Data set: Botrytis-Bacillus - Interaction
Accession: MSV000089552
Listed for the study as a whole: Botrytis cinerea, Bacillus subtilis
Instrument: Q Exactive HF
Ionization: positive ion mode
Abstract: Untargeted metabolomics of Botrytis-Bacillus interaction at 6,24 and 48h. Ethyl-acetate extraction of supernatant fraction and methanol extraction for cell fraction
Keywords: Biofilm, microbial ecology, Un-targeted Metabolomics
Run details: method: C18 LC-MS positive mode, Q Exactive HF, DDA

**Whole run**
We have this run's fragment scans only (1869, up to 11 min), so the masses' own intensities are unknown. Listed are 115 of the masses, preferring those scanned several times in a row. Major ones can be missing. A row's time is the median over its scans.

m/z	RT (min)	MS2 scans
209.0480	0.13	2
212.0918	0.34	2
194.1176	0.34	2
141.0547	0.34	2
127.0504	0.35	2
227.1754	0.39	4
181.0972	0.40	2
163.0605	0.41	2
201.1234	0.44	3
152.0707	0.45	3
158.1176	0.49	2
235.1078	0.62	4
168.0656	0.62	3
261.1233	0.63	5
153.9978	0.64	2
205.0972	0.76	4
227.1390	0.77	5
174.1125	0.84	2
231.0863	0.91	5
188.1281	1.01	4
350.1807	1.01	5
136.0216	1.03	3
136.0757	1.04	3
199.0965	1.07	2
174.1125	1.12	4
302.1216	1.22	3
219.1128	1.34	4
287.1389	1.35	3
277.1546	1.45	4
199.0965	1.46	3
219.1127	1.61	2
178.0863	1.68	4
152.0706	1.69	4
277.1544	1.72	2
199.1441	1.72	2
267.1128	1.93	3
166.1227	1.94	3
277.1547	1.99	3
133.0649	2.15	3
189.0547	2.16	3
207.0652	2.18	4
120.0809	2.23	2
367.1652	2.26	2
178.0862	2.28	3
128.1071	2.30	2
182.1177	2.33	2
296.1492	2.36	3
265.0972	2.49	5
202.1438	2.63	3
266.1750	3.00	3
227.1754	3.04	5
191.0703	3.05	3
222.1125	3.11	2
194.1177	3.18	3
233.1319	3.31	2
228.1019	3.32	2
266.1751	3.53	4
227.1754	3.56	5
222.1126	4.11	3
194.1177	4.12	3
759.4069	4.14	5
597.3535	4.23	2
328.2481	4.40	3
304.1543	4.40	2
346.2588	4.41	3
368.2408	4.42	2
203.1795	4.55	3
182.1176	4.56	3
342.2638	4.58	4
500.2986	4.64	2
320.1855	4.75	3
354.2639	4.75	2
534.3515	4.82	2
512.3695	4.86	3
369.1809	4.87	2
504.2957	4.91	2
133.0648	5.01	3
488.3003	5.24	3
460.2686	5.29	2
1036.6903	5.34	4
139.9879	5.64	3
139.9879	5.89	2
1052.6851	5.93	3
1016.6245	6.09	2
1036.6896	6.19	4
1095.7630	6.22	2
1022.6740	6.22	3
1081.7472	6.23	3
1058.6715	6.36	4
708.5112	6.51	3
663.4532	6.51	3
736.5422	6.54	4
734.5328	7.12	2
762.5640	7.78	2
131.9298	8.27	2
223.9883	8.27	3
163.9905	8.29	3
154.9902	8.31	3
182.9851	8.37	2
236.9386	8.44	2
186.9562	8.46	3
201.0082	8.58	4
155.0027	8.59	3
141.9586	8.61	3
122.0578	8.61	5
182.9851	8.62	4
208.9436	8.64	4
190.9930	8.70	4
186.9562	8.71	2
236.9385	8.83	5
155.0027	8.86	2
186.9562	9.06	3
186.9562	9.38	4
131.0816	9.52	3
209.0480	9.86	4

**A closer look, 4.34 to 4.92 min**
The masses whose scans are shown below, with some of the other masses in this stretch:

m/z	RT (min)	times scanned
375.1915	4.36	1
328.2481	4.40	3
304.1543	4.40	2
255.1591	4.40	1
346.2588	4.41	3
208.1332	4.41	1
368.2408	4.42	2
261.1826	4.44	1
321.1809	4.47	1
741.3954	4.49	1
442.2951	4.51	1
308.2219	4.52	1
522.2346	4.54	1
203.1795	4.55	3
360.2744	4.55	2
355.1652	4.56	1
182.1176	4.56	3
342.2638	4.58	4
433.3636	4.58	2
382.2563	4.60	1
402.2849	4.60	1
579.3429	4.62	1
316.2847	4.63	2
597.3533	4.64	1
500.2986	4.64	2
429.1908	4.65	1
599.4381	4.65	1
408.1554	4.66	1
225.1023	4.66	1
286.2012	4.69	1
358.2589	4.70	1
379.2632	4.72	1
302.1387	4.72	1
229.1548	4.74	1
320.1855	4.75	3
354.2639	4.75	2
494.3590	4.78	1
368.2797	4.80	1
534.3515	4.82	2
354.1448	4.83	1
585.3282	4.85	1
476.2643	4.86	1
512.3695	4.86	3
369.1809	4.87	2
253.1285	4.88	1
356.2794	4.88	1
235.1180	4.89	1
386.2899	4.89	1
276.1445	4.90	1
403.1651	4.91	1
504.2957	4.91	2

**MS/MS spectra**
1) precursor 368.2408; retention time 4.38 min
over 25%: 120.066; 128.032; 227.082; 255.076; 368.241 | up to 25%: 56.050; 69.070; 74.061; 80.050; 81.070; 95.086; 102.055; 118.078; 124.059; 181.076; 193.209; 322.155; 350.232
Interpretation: Mass differences fit H2O to 350.232. Fragments: 350.232 C18H33NNaO4+, 128.032 C3H7NNaO3+, 120.066 C4H10NO3+. C18H35NNaO5+; most likely C18H35NO5 as [M+Na]+. No structure assigned.

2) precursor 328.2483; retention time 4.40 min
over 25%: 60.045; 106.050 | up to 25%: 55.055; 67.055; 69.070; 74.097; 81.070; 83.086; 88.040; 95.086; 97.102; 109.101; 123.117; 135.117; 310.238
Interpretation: Peaks explained: 106.050 C3H8NO3+, 88.040 C3H6NO2+, 83.086 C6H11+, 74.097 C4H12N+, 69.070 C5H9+, 60.045 C2H6NO+. C18H34NO4+; most likely C18H33NO4 as [M+H]+. No structure assigned. Estimated probability 0.93. Likely class: Carboxylic acids and derivatives.

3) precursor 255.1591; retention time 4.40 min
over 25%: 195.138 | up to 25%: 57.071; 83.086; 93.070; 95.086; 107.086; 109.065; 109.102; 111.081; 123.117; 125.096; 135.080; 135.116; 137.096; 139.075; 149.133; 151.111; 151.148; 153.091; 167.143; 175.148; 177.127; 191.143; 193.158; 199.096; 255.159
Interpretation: Fragments: 195.138 C12H19O2+, 139.075 C8H11O2+, 109.102 C8H13+, 57.071 C4H9+. The ion is C14H23O4+. Estimated probability 0.99.

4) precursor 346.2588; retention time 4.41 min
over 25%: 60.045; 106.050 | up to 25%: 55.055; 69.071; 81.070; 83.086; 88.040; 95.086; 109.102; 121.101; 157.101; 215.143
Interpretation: Elutes with scan 1, and together they fit one molecule, C18H35NO5, as [M+Na]+ there and [M+H]+ here. So this ion is probably C18H36NO5+.

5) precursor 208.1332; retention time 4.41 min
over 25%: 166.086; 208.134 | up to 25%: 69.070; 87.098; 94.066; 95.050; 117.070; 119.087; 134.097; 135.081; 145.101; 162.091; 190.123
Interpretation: Fragment formulas: 190.123 C12H16NO+, 166.086 C9H12NO2+, 162.091 C10H12NO+, 145.101 C11H13+, 117.070 C9H9+, 69.070 C5H9+. The ion is C12H18NO2+. Estimated probability 1.00. Likely class: Benzene and substituted derivatives.

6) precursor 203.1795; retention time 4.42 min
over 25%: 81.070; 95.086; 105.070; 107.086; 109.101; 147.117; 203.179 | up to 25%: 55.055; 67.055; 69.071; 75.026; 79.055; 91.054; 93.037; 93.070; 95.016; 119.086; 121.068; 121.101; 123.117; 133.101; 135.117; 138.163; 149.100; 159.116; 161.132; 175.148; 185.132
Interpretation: Assigned product ions: 147.117 C11H15+, 109.101 C8H13+, 107.086 C8H11+, 95.086 C7H11+. The ion is C15H23+. Estimated probability 1.00.

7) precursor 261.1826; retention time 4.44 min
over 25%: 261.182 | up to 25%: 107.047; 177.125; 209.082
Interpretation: Peaks explained: 177.125 C10H18NaO+, 107.047 C5H8NaO+. The ion is C15H26NaO2+. Estimated probability 0.91.

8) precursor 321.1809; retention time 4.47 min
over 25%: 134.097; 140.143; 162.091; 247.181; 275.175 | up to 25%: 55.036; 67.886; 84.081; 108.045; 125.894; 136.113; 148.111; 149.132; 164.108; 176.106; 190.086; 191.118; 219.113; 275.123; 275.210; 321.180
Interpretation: Peaks explained: 275.175 C16H23N2O2+, 162.091 C10H12NO+, 140.143 C9H18N+. C17H25N2O4+; most likely C17H24N2O4 as [M+H]+. No structure assigned. Estimated probability 0.92. Likely class: Carboxylic acids and derivatives.

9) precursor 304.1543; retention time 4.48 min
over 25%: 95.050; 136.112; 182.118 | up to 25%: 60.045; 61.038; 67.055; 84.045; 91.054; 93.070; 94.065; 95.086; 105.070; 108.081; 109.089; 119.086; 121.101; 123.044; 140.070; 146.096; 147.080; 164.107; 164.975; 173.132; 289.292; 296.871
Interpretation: Fragment formulas: 182.118 C10H16NO2+, 164.107 C10H14NO+, 136.112 C9H14N+, 119.086 C9H11+, 108.081 C7H10N+, 95.050 C6H7O+. The ion is C17H22NO4+. Estimated probability 1.00.

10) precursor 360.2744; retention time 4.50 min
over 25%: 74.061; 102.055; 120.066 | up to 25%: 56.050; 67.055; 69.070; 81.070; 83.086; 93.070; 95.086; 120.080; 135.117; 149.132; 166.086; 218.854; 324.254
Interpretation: Fragment formulas: 166.086 C9H12NO2+, 120.080 C8H10N+, 120.066 C4H10NO3+, 102.055 C4H8NO2+, 74.061 C3H8NO+, 56.050 C3H6N+. C19H38NO5+; most likely C19H37NO5 as [M+H]+. No structure assigned. Estimated probability 0.96. Likely class: Carboxylic acids and derivatives.
Candidates for C19H37NO5 [M+H]+, with the chance of each:
CC(O)C(NC(=O)CCCCCCCCCCCCCCO)C(=O)O (in silico): 14%
CCCCCCC(O)CCCCCCCC(=O)NC(C(=O)O)C(C)O (in silico): 5%
other: 81%

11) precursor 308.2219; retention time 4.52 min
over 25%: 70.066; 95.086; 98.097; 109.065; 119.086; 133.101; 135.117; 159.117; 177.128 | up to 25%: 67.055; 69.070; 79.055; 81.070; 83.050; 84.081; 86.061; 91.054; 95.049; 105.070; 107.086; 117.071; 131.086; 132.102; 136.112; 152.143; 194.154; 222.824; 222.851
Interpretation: Fragment formulas: 177.128 C12H17O+, 109.065 C7H9O+. C18H30NO3+; most likely C18H29NO3 as [M+H]+. No structure assigned. Estimated probability 0.91.

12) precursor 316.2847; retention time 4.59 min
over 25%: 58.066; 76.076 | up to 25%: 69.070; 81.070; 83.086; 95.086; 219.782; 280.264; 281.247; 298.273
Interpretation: Assigned ions: 280.264 C18H34NO+, 76.076 C3H10NO+, 69.070 C5H9+, 58.066 C3H8N+. C18H38NO3+; most likely C18H37NO3 as [M+H]+. No structure assigned. Estimated probability 0.99. Likely class: Fatty Acyls.
Candidates for C18H37NO3 [M+H]+, with the chance of each:
CC(O)CNC(=O)CCCCCCCCCCCCCCO (in silico): 14%
other: 86%

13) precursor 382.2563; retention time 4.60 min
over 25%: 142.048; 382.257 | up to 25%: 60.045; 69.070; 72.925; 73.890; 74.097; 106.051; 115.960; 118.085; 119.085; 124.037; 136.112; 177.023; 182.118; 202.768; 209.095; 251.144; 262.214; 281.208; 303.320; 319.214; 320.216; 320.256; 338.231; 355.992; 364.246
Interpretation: Elutes with scan 10, and the two masses fit one molecule, C19H37NO5, as [M+H]+ there and [M+Na]+ here. So this ion is probably C19H37NNaO5+.
Candidates for C19H37NO5 [M+Na]+, with the chance of each:
CCCCCCCCCCCCC(O)CC(=O)NC(C(=O)O)C(C)O (in silico): 14%
other: 86%

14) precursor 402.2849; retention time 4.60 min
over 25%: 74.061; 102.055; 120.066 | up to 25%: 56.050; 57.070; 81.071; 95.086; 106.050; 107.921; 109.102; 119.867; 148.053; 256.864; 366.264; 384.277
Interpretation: Assigned ions: 366.264 C21H36NO4+, 120.066 C4H10NO3+, 102.055 C4H8NO2+, 95.086 C7H11+, 74.061 C3H8NO+, 56.050 C3H6N+. C21H40NO6+; most likely C21H39NO6 as [M+H]+. No structure assigned. Estimated probability 0.97. Likely class: Fatty Acyls.
Candidates for C21H39NO6 [M+H]+, with the chance of each:
CC(O)C(NC(=O)CCCCCCCCCCCCCCCC(=O)O)C(=O)O (in silico): 18%
other: 82%

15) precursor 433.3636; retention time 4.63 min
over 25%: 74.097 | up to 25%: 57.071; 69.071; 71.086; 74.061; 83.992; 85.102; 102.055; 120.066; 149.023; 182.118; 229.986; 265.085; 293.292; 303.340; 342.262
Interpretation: Low-mass fragments fit 120.066 C4H10NO3+, 85.102 C6H13+, 74.097 C4H12N+, 71.086 C5H11+, 57.071 C4H9+. Ranked ion formulas (unconfirmed): C23H49N2O5+ 0.88.

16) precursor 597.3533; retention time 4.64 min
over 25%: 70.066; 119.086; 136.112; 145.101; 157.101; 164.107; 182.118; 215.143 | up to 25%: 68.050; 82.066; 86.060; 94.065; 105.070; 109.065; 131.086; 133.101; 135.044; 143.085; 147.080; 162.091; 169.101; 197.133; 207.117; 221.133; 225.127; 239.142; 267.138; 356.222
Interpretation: Assigned ions: 215.143 C15H19O+, 182.118 C10H16NO2+, 157.101 C12H13+, 70.066 C4H8N+. Ion formula probably C34H49N2O7+. Estimated probability 0.63.

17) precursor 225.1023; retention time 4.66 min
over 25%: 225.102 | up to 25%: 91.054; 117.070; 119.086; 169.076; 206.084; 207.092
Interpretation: Assigned ions: 207.092 C14H11N2+, 169.076 C11H9N2+, 117.070 C9H9+, 91.054 C7H7+. The ion is C14H13N2O+. Estimated probability 1.00.

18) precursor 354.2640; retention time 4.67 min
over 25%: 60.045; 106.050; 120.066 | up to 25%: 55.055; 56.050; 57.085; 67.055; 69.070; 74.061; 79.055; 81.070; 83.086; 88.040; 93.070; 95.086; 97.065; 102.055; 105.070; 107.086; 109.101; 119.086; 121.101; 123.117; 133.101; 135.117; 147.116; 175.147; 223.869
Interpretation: Peaks explained: 120.066 C4H10NO3+, 106.050 C3H8NO3+, 95.086 C7H11+, 88.040 C3H6NO2+, 74.061 C3H8NO+, 60.045 C2H6NO+. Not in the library, but it fragments like FA 14:1 amide of threonine offset by +26.0157 = +C2H2. So [M+H]+ of C20H35NO4. Suggests C2H2 more (two carbons and a double bond). The scaffold is a hypothesis.

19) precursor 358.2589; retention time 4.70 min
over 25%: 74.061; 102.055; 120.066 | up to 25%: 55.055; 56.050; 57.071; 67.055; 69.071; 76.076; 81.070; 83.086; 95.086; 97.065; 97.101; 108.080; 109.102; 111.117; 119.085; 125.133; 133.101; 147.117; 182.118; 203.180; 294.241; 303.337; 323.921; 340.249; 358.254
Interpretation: Fragment formulas: 340.249 C19H34NO4+, 120.066 C4H10NO3+, 102.055 C4H8NO2+, 74.061 C3H8NO+. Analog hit: 3-hydroxytetradecanoyl threonine | CCCCCCCCCCCC(O)CC(=O)NC(C(=O)O)C(C)O | [M+H]+ | delta +12.0000 | +C. Ion C19H36NO5+, neutral C19H35NO5.

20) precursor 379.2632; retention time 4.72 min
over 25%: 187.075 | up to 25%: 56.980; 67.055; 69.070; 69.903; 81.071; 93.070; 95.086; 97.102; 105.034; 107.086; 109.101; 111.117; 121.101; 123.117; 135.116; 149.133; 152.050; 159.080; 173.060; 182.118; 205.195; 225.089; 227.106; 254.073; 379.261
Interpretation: Fragments: 187.075 C12H11O2+, 149.133 C11H17+, 95.086 C7H11+. C26H35O2+; most likely C26H34O2 as [M+H]+. No structure assigned. Estimated probability 0.83. Likely class: Prenol lipids.
Candidates for C26H34O2 [M+H]+, with the chance of each:
CC(C)=CCCC(C)=CCCC(C)=CCc1c(C)c(O)c2ccccc2c1O: 45%
CC(C)=CCCC(C)=CCCC1(C)CCc2c(C)c(O)c3ccccc3c2O1: 11%
other: 44%

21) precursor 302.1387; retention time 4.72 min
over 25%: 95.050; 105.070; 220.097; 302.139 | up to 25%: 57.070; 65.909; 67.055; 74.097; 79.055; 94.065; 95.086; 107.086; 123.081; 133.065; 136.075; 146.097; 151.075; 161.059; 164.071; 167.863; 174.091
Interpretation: Assigned product ions: 220.097 C12H14NO3+, 105.070 C8H9+. The ion is C17H20NO4+. Estimated probability 0.98.
Candidates for C17H19NO4 [M+H]+, with the chance of each:
COc1ccc(NC(=O)C23CCC(C(=O)C2=O)C3(C)C)cc1: 16%
COc1ccc(N2C(=O)C3C4CC5C(OC2(C)C53)C4O)cc1: 12%
COc1ccccc1N1C(=O)C2C3CC4C(OC1(C)C42)C3O: 11%
other: 61%

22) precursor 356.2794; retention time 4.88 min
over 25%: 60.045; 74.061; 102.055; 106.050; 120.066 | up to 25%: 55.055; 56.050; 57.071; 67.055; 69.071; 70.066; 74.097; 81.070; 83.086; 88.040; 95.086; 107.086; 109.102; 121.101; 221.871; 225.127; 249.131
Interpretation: Peaks explained: 120.066 C4H10NO3+, 106.050 C3H8NO3+, 102.055 C4H8NO2+, 88.040 C3H6NO2+, 74.061 C3H8NO+, 60.045 C2H6NO+. C20H38NO4+; most likely C20H37NO4 as [M+H]+. No structure assigned. Estimated probability 0.97. Likely class: Carboxylic acids and derivatives.

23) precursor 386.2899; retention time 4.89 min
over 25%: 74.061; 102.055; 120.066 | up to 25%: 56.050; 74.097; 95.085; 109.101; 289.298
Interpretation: Fragments: 120.066 C4H10NO3+, 102.055 C4H8NO2+, 74.061 C3H8NO+, 56.050 C3H6N+. C21H40NO5+; most likely C21H39NO5 as [M+H]+. No structure assigned. Estimated probability 0.97. Likely class: Carboxylic acids and derivatives.

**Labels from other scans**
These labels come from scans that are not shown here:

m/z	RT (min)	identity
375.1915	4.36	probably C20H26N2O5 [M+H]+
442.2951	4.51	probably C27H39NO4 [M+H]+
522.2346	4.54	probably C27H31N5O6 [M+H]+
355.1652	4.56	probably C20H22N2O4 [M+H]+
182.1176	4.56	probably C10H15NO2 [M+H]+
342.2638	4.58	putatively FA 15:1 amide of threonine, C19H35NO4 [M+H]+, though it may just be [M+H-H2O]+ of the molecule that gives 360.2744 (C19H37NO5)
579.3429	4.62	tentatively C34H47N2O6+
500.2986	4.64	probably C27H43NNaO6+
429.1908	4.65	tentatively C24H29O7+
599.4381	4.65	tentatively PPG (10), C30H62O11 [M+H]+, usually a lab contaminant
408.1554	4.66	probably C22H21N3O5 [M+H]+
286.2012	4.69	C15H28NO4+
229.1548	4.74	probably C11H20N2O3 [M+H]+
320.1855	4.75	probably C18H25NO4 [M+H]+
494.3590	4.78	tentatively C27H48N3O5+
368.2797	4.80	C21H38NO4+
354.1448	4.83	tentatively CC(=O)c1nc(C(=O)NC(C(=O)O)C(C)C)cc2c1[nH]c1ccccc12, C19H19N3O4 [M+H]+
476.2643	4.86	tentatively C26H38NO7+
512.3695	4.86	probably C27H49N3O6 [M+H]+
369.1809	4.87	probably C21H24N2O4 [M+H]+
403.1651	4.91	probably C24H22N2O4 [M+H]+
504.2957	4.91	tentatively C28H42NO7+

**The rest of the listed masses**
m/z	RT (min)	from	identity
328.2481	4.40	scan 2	probably C18H33NO4 [M+H]+
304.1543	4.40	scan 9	C17H22NO4+
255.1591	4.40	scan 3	C14H23O4+
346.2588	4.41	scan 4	probably C18H35NO5 [M+H]+
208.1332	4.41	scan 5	C12H18NO2+
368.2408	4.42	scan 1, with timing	probably [M+Na]+ of the molecule that gives 346.2588 (C18H35NO5)
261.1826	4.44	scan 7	C15H26NaO2+
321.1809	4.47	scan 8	probably C17H24N2O4 [M+H]+
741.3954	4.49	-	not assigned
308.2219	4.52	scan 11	probably C18H29NO3 [M+H]+
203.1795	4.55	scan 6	C15H23+
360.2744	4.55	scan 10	probably C19H37NO5 [M+H]+
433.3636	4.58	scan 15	not assigned
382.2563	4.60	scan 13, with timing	probably [M+Na]+ of the molecule that gives 360.2744 (C19H37NO5)
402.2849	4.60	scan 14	probably C21H39NO6 [M+H]+
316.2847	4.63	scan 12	probably C18H37NO3 [M+H]+
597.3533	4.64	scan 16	tentatively C34H49N2O7+
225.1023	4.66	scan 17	C14H13N2O+
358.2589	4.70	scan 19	probably C19H35NO5 [M+H]+
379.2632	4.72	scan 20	probably C26H34O2 [M+H]+
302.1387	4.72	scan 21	C17H20NO4+
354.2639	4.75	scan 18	probably C20H35NO4 [M+H]+
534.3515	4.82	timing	probably [M+Na]+ of the molecule that gives 512.3695 (C27H49N3O6)
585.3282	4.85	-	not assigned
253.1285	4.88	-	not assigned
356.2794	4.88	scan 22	probably C20H37NO4 [M+H]+
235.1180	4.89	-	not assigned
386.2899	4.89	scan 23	probably C21H39NO5 [M+H]+
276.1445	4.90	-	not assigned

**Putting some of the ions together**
- At 4.41 min, 2 masses probably come from one molecule, C18H35NO5: 346.2588 [M+H]+ and 368.2408 [M+Na]+.
- At 4.55 min, 2 masses probably come from one molecule, C19H37NO5: 360.2744 [M+H]+ and 382.2563 [M+Na]+.
- At 4.86 min, 2 masses probably come from one molecule, C27H49N3O6: 512.3695 [M+H]+ and 534.3515 [M+Na]+.